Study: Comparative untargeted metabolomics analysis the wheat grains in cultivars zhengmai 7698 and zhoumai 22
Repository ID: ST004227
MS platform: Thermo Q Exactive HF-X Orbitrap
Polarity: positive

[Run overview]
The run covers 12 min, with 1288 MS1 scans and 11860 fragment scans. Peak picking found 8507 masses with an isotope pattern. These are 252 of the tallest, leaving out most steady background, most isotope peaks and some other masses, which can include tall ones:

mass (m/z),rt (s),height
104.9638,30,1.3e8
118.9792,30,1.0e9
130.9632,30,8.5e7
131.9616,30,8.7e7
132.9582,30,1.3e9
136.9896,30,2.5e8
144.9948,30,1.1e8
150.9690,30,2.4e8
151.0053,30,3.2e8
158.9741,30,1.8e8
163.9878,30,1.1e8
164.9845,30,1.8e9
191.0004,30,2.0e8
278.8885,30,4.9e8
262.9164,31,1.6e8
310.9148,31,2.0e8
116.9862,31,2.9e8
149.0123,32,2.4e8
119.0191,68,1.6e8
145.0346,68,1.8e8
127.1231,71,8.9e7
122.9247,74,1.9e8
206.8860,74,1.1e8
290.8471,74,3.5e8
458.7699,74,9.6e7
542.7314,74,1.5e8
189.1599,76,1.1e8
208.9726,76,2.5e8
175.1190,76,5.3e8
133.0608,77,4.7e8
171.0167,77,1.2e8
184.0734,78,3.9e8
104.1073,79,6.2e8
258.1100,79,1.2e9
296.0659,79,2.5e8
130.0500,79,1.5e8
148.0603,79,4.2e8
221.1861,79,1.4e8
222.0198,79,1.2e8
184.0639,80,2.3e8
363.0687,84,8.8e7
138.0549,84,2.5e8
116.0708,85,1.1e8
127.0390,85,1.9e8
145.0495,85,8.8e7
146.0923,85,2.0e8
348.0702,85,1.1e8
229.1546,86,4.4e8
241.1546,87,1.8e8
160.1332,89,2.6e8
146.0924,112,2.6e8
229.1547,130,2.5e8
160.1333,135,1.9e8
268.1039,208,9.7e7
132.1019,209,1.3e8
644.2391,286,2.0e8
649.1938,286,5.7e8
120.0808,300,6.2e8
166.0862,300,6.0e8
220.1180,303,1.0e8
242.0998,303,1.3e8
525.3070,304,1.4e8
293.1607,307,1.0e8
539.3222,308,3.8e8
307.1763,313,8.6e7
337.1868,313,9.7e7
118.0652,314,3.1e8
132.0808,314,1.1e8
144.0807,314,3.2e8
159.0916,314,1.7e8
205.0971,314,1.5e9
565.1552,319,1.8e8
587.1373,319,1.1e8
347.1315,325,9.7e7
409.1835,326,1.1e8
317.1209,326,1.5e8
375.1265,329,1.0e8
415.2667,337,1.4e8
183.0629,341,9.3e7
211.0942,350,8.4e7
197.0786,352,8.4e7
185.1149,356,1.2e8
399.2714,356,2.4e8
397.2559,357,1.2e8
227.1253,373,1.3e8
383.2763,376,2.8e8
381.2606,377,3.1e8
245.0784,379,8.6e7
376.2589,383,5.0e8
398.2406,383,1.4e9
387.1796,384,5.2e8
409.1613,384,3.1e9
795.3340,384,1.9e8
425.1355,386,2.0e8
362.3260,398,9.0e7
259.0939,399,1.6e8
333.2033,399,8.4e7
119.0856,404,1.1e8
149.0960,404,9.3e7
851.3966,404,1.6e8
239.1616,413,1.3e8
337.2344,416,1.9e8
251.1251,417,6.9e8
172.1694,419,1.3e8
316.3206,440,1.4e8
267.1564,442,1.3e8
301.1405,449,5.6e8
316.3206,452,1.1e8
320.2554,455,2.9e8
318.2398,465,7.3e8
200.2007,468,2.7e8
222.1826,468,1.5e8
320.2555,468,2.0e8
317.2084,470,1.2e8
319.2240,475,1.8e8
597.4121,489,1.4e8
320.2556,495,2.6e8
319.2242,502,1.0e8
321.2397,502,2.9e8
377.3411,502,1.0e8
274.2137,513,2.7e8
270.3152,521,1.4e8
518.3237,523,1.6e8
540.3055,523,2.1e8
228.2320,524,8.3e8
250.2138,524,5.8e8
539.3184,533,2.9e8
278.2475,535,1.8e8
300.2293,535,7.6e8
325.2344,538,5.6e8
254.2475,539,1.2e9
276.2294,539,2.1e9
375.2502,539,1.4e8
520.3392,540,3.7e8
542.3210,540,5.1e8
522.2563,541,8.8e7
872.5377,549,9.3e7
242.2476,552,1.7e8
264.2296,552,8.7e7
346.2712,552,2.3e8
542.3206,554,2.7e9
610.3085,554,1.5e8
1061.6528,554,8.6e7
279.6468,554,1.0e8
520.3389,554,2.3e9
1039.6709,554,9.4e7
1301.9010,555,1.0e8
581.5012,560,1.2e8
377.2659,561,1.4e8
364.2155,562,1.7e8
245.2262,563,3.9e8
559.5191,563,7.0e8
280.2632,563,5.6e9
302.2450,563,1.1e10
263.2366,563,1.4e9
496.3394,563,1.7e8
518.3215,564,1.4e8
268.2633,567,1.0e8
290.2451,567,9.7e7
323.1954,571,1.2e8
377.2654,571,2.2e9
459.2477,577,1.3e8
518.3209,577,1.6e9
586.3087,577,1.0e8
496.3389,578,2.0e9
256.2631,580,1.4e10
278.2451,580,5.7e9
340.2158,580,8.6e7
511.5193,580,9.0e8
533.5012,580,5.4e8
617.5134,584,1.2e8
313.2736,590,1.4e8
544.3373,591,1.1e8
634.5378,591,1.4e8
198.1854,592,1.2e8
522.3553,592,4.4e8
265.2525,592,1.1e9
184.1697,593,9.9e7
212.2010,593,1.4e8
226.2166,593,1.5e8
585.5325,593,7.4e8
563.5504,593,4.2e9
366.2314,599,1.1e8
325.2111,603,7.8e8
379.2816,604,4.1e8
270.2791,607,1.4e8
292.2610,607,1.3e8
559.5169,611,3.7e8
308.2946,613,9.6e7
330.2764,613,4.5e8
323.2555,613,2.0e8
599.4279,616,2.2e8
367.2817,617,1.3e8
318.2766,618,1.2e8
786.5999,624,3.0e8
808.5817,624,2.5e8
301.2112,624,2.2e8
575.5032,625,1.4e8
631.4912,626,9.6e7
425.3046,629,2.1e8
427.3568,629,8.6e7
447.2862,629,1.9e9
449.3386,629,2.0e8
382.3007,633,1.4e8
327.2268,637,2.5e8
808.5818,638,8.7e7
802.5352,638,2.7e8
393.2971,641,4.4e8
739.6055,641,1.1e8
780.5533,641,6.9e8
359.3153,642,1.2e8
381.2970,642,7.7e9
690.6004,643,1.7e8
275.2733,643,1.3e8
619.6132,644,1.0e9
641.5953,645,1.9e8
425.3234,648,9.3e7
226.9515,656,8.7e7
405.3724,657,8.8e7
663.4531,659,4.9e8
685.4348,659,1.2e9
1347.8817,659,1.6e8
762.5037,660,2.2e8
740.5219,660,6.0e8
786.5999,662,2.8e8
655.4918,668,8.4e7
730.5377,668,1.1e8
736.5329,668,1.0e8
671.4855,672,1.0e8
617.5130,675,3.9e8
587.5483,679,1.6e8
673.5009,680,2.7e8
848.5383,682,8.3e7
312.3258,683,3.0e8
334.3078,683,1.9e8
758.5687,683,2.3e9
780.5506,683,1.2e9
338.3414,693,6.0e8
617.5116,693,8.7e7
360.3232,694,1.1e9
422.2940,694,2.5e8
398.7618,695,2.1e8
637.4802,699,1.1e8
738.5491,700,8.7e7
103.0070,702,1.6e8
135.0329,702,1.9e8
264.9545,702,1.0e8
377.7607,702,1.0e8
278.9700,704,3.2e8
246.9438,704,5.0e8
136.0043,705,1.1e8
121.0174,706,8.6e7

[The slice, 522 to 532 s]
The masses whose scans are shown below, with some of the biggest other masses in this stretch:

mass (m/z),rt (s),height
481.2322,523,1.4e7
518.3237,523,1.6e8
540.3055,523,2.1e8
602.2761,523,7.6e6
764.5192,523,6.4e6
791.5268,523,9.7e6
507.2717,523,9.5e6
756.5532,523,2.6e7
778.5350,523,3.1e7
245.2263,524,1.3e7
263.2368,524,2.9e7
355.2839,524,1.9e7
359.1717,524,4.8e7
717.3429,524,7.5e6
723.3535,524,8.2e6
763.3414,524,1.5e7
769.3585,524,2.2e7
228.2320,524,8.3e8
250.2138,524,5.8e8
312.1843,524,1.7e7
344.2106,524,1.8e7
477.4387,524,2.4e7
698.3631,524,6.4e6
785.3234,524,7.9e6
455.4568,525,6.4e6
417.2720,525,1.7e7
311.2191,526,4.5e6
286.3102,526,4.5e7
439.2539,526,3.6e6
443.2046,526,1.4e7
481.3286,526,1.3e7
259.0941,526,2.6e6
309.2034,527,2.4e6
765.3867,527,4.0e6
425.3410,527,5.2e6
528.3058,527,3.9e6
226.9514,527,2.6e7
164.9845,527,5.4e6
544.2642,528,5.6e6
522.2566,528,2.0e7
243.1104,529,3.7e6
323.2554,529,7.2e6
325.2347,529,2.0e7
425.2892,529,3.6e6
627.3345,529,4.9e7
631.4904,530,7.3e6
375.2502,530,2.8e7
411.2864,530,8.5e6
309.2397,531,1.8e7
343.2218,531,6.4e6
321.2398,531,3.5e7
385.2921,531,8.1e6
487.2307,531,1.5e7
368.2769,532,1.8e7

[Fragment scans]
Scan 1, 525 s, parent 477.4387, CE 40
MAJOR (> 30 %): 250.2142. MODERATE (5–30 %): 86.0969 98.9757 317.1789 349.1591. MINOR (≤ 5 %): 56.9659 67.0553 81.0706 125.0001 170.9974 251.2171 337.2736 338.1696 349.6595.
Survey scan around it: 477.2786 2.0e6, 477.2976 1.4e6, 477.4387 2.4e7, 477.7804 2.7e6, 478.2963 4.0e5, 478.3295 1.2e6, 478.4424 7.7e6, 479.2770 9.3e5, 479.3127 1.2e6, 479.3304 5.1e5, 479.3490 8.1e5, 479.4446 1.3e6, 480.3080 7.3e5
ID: Ion formula C28H58N2NaO2+; adduct and structure open. Another ion of the same compound would help confirm this. Confidence 0.98.
Peak formulas, by exact mass: 250.2142: C14H29NNaO+ | 86.0969: C5H12N+

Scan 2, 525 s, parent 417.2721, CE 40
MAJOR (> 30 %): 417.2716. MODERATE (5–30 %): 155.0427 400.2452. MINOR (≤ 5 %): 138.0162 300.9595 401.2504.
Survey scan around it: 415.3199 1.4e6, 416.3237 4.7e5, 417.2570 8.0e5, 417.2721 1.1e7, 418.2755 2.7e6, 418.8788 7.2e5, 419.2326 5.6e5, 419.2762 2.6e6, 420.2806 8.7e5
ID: Likely the lipid FA 18:2 amide of asparagine (C22H38N2O4, [M+Na]+). Confidence 0.75.
Peak formulas, by exact mass: 417.2716: precursor | 400.2452: C22H35NNaO4+ loss of NH3 | 155.0427: C4H8N2NaO3+ | 138.0162: C4H5NNaO3+

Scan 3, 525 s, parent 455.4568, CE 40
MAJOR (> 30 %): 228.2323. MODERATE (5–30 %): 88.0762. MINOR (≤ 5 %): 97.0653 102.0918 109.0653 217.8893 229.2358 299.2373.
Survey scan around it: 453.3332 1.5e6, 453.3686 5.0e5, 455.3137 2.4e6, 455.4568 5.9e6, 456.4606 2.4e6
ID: Ion formula C28H59N2O2+; adduct and structure open. Confidence 1.00.
Peak formulas, by exact mass: 228.2323: C14H30NO+ | 88.0762: C4H10NO+

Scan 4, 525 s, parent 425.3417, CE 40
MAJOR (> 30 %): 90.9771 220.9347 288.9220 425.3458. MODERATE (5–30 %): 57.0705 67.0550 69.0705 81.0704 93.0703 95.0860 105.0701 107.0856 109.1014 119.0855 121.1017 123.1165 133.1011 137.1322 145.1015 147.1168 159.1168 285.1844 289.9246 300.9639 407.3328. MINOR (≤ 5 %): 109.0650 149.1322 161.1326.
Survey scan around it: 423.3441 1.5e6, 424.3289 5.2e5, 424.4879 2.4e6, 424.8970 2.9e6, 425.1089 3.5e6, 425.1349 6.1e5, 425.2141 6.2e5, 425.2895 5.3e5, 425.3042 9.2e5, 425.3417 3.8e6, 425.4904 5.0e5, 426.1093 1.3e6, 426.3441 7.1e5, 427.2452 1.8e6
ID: Tentative composition C29H45O2+. Another ion of the same compound would help confirm this. The spectrum may be mixed.

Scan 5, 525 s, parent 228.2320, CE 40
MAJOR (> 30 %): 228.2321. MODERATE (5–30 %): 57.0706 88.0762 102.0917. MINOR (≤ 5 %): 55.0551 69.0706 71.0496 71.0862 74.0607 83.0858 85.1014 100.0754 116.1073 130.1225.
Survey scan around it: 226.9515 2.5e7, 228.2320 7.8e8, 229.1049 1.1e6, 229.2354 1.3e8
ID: Ion formula C14H30NO+; adduct and structure open. Confidence 1.00. Class: Fatty Acyls. May be an in-source fragment.
Peak formulas, by exact mass: 228.2321: precursor | 130.1225: C7H16NO+ loss of C7H14 | 116.1073: C6H14NO+ | 102.0917: C5H12NO+ | 100.0754: C5H10NO+ | 88.0762: C4H10NO+ | 85.1014: C6H13+ | 83.0858: C6H11+ | 74.0607: C3H8NO+ | 71.0862: C5H11+ | 71.0496: C4H7O+ | 69.0706: C5H9+ | 57.0706: C4H9+ | 55.0551: C4H7+

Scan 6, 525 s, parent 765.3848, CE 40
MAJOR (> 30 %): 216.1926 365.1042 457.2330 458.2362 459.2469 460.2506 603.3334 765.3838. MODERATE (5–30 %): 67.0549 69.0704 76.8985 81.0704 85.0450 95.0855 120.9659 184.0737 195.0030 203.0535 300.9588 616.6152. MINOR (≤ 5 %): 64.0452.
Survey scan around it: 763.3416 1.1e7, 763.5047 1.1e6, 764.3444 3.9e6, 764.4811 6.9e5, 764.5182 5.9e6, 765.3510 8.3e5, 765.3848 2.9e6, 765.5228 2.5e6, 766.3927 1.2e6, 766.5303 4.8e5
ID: Neutral losses: C6H10O5 to 603.3334. Small ions: 95.0855 C7H11+, 81.0704 C6H9+, 69.0704 C5H9+, 67.0549 C5H7+. No formula scored well. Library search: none. The spectrum may be mixed.

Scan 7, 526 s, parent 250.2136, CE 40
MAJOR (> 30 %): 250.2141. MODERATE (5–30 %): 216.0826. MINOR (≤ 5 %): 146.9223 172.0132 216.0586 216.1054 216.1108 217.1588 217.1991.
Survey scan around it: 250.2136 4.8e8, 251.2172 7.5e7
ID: Comes out with scan 5, and the two masses fit one molecule, C14H29NO, as [M+H]+ there and [M+Na]+ here. So this ion is probably C14H29NNaO+.

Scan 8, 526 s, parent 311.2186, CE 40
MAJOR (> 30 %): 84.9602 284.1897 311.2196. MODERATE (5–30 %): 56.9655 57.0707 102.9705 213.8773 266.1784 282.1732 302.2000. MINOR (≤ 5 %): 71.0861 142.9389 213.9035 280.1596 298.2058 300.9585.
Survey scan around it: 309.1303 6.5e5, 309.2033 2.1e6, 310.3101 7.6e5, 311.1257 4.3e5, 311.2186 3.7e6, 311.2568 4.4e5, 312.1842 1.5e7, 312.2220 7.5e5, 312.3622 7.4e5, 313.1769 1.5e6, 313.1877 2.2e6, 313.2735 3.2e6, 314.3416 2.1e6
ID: Tentative composition C16H32NaO4+. A better scan would help confirm this. Some main peaks are unassigned, so the spectrum may be mixed.

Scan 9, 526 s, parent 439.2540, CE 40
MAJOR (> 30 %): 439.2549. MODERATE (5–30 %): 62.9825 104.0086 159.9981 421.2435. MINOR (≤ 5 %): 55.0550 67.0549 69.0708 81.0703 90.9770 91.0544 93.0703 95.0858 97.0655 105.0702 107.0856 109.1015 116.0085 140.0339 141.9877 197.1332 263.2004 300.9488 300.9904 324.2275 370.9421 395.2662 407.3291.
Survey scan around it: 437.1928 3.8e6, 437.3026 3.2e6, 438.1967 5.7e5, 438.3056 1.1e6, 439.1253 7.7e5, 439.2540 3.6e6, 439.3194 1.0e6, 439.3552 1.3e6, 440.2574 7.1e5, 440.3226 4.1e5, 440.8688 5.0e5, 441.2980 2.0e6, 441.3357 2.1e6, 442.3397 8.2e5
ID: Comes out with scan 2, and together they fit one molecule, C22H38N2O4, as [M+Na]+ there and [M+2Na-H]+ here. From this scan alone: Neutral losses: H2O to 421.2435, CO2 to 395.2662. Small ions: 140.0339 C6H6NO3+, 109.1015 C8H13+, 107.0856 C8H11+, 105.0702 C8H9+, 97.0655 C6H9O+, 95.0858 C7H11+, 93.0703 C7H9+, 91.0544 C7H7+, 81.0703 C6H9+, 69.0708 C5H9+, 67.0549 C5H7+, 55.0550 C4H7+. No formula scored well. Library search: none.

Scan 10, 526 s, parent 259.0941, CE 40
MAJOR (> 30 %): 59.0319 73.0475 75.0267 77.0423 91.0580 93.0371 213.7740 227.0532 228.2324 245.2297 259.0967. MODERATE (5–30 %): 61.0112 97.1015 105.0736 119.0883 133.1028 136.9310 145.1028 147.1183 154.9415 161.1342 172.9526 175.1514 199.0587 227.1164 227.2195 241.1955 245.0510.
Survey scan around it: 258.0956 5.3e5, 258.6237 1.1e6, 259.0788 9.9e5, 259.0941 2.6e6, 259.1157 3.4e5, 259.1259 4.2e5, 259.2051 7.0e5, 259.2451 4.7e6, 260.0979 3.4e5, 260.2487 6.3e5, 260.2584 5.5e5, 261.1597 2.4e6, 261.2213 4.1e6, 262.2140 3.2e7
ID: Small ions: 97.1015 C7H13+. No formula scored well. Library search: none. The spectrum may be mixed.

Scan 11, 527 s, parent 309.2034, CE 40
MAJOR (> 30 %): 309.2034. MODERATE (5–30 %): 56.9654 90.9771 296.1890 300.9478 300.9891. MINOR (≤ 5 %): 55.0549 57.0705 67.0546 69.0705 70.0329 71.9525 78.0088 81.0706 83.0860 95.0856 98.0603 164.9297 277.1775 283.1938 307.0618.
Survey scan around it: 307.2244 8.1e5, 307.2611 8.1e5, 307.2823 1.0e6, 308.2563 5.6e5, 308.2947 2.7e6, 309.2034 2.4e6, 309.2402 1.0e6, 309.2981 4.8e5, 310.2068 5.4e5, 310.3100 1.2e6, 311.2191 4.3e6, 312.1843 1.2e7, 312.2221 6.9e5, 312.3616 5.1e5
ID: Tentative composition C16H30NaO4+. This spectrum alone may not be enough to confirm it.

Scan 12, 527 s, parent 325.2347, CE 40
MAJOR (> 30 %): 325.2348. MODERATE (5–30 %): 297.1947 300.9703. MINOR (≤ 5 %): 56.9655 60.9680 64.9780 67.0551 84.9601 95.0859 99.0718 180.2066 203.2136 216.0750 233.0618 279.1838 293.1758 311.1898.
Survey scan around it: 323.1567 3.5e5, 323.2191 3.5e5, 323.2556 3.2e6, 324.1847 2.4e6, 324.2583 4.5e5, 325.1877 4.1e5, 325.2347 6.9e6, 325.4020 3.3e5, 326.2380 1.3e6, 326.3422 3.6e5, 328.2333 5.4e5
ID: Ion formula C17H34NaO4+; adduct and structure open. Another ion of the same compound would help confirm this.

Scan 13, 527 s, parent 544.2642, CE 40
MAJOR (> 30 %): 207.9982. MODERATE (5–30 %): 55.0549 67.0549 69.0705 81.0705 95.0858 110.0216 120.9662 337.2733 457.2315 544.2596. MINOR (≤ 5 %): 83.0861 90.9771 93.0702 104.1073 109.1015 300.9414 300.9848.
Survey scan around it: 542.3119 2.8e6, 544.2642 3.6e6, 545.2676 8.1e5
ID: Likely the lipid LPS 18:2 (C24H44NO9P, [M+Na]+). Confidence 0.75.
Peak formulas, by exact mass: 544.2596: precursor | 207.9982: C3H8NNaO6P+ | 110.0216: C3H5NNaO2+ | 95.0858: C7H11+ | 81.0705: C6H9+ | 69.0705: C5H9+ | 67.0549: C5H7+ | 55.0549: C4H7+

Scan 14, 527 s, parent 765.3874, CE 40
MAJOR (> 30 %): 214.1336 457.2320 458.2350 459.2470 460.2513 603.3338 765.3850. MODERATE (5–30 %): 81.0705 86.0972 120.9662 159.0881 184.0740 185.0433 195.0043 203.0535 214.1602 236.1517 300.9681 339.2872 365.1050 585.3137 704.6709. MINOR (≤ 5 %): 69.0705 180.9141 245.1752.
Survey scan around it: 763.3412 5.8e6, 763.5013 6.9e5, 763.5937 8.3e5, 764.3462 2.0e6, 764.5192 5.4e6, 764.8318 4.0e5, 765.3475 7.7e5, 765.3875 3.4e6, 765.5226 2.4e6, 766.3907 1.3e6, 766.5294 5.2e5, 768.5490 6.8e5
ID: Neutral losses: C6H10O5 to 603.3338. Small ions: 86.0972 C5H12N+, 81.0705 C6H9+, 69.0705 C5H9+. No formula scored well. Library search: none. The spectrum may be mixed.

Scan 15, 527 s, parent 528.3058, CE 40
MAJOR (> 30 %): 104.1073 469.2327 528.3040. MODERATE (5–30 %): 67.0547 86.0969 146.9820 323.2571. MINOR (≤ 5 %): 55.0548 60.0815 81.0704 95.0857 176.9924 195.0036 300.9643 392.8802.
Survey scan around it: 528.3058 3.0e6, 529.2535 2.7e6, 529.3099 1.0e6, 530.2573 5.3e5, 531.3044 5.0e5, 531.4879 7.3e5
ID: A weak lead: LPC 17:2, C25H48NO7P, [M+Na]+. Confidence 0.50.
Peak formulas, by exact mass: 528.3040: precursor | 469.2327: C22H39NaO7P+ loss of C3H9N | 323.2571: C18H36NaO3+ | 146.9820: C2H5NaO4P+ | 104.1073: C5H14NO+ | 95.0857: C7H11+ | 86.0969: C5H12N+ | 81.0704: C6H9+ | 67.0547: C5H7+

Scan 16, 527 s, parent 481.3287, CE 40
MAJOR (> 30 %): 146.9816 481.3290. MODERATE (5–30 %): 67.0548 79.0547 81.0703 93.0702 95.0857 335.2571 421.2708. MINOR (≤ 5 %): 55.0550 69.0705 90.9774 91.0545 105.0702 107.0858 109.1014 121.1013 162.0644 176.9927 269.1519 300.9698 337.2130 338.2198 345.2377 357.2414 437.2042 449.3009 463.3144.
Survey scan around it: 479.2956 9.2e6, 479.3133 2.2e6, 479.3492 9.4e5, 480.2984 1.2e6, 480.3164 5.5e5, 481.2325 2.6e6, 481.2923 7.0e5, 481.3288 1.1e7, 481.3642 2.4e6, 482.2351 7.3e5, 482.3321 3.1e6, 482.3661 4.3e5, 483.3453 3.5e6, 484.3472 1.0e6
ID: Ion formula C29H46NaO4+; adduct and structure open. Another ion of the same compound would help confirm this. Confidence 0.97.
Peak formulas, by exact mass: 481.3290: precursor | 421.2708: C26H38NaO3+ loss of C3H8O | 357.2414: C21H34NaO3+ | 335.2571: C19H36NaO3+ | 269.1519: C16H22NaO2+ | 121.1013: C9H13+ | 109.1014: C8H13+ | 107.0858: C8H11+ | 105.0702: C8H9+ | 95.0857: C7H11+ | 93.0702: C7H9+ | 91.0545: C7H7+ | 81.0703: C6H9+ | 79.0547: C6H7+ | 69.0705: C5H9+ | 67.0548: C5H7+ | 55.0550: C4H7+

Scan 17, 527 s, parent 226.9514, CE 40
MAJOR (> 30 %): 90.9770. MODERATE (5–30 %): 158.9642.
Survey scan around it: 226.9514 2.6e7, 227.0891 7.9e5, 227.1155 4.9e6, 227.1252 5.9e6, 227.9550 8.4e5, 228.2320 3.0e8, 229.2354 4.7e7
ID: Reads as salt cluster ion. Confidence 0.97.

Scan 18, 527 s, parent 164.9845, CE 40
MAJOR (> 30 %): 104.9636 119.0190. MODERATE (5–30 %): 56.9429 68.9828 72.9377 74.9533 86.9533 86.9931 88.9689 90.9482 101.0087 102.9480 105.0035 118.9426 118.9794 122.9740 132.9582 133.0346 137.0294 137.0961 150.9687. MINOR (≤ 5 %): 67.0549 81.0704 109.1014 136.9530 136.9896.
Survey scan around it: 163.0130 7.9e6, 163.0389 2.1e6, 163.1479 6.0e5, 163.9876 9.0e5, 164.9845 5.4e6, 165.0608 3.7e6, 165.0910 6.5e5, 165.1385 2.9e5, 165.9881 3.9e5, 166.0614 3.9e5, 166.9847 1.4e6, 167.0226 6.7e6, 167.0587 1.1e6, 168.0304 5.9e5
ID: Reads as inorganic or metal-containing ion. Confidence 0.80.

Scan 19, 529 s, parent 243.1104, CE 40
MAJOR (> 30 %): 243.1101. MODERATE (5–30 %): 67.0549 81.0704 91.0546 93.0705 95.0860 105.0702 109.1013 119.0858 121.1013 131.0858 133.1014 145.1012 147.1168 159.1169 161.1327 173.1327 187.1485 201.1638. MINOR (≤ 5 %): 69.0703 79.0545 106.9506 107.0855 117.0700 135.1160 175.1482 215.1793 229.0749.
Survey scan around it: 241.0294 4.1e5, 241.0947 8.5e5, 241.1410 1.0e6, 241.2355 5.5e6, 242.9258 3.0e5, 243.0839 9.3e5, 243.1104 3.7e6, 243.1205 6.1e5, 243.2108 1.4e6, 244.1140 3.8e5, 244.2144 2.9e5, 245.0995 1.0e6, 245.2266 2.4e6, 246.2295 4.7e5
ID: Small ions: 147.1168 C11H15+, 145.1012 C11H13+, 133.1014 C10H13+, 131.0858 C10H11+, 121.1013 C9H13+, 119.0858 C9H11+, 117.0700 C9H9+, 109.1013 C8H13+, 107.0855 C8H11+, 105.0702 C8H9+, 95.0860 C7H11+, 93.0705 C7H9+, 91.0546 C7H7+, 81.0704 C6H9+, 79.0545 C6H7+, 69.0703 C5H9+, 67.0549 C5H7+. Commonly read as 91.0546 (benzyl or tropylium), though other structures fit. No formula scored well. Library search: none.

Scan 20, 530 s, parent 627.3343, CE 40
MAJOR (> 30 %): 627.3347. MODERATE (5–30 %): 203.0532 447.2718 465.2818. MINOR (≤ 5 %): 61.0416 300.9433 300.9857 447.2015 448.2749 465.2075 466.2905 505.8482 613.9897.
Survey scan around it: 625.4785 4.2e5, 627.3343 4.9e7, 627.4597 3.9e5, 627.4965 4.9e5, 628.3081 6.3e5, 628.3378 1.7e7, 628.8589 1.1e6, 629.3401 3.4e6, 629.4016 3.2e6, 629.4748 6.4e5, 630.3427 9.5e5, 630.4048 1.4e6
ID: Ion C30H52NaO12+, likely [M+Na]+ of C30H52O12; structure open. Confidence 0.95.
Peak formulas, by exact mass: 627.3347: precursor | 465.2818: C24H42NaO7+ | 447.2718: C24H40NaO6+ | 203.0532: C6H12NaO6+
Candidates for C30H52O12 [M+Na]+, with the chance of each: CCCCCC=CCC=CCCCCCCCC(=O)OCC1(OC2OC(CO)C(O)C(O)C2O)OC(CO)C(O)C1O, p=0.17 | CCCCCC=CCC=CCCCCCCCC(=O)OCC1OC(CO)(OC2OC(CO)C(O)C(O)C2O)C(O)C1O, p=0.05 | CCCCCC=CCC=CCCCCCCCC(=O)C1(O)C(O)C(CO)OC(OC2(CO)OC(CO)C(O)C2O)C1O, p=0.04 | CCCCCC=CCC=CCCCCCCCC(=O)OCC1OC(OC2(CO)OC(CO)C(O)C2O)C(O)C(O)C1O, p=0.04 | CCCCCC=CCC=CCCCCCCCC(=O)OC1C(O)C(CO)OC1(CO)OC1OC(CO)C(O)C(O)C1O, p=0.03 | not listed, p=0.67

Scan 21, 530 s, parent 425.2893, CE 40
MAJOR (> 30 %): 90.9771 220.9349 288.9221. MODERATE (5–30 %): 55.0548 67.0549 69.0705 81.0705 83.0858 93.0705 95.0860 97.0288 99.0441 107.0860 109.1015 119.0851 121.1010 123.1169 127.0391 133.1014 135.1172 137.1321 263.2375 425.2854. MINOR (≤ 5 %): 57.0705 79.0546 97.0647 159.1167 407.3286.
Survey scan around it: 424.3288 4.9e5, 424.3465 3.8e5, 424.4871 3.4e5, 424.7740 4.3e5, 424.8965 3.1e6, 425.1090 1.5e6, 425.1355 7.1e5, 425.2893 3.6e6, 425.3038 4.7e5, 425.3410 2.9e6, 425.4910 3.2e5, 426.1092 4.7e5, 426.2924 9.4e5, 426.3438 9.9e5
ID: Tentative composition C24H41O6+. This spectrum alone may not be enough to confirm it. Some main peaks are unassigned, so the spectrum may be mixed. The spectrum may be mixed.

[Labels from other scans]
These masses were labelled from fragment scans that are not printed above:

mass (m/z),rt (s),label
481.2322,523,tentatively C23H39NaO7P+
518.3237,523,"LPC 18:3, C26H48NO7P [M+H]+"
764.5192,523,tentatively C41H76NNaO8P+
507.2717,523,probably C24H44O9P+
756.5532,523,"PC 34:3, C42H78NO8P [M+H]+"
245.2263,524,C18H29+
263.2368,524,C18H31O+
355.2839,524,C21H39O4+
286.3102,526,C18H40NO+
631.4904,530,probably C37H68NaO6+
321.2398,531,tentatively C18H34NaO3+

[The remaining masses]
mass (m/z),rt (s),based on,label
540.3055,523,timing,probably [M+Na]+ of the molecule that gives 518.3237 (LPC 18:3)
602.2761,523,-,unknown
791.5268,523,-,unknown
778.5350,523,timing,probably [M+Na]+ of the molecule that gives 756.5532 (PC 34:3)
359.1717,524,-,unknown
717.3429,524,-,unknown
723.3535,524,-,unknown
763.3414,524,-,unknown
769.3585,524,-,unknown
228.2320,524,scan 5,"C14H30NO+, which with 250.2138, 455.4568 and 477.4387 fits [M+H]+ of C14H29NO"
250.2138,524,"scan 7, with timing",probably [M+Na]+ of the molecule that gives 228.2320 (C14H29NO)
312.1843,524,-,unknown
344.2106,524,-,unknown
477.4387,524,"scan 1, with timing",probably [2M+Na]+ of the molecule that gives 228.2320 (C14H29NO)
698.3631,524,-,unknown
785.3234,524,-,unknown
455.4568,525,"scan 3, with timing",probably [2M+H]+ of the molecule that gives 228.2320 (C14H29NO)
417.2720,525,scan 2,"likely FA 18:2 amide of asparagine, C22H38N2O4 [M+Na]+"
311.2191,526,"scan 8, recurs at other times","tentatively C16H32NaO4+ (the spectrum may be mixed) (perhaps background, or a peak's tail)"
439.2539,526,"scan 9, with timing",probably [M+2Na-H]+ of the molecule that gives 417.2720 (likely FA 18:2 amide of asparagine)
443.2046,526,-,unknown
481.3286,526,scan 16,probably C29H46NaO4+
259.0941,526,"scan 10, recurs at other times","unknown (perhaps background, or a peak's tail)"
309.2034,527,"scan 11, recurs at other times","tentatively C16H30NaO4+ (perhaps background, or a peak's tail)"
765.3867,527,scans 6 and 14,unknown
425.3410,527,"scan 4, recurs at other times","tentatively C29H45O2+ (the spectrum may be mixed) (perhaps background, or a peak's tail)"
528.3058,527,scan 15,"tentatively LPC 17:2, C25H48NO7P [M+Na]+"
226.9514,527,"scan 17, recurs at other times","probably a salt cluster ion (perhaps background, or a peak's tail)"
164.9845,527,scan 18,probably an inorganic or metal-containing ion
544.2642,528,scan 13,"likely LPS 18:2, C24H44NO9P [M+Na]+"
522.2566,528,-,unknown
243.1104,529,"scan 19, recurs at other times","unknown (perhaps background, or a peak's tail)"
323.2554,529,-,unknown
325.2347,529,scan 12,probably C17H34NaO4+
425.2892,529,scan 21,tentatively C24H41O6+ (the spectrum may be mixed)
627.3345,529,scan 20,probably C30H52O12 [M+Na]+
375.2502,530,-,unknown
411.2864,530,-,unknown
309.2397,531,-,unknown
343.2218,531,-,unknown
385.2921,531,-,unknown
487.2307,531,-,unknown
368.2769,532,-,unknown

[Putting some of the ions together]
- At 523 s, 2 masses probably come from one molecule, LPC 18:3 (C26H48NO7P): 518.3237 [M+H]+ and 540.3055 [M+Na]+.
- At 523 s, 2 masses probably come from one molecule, PC 34:3 (C42H78NO8P): 756.5532 [M+H]+ and 778.5350 [M+Na]+.
- At 524 s, 4 masses probably come from one molecule, C14H29NO: 228.2320 [M+H]+, 250.2138 [M+Na]+, 455.4568 [2M+H]+ and 477.4387 [2M+Na]+.
- At 525 s, 2 masses probably come from one molecule, likely FA 18:2 amide of asparagine (C22H38N2O4): 417.2720 [M+Na]+ and 439.2539 [M+2Na-H]+.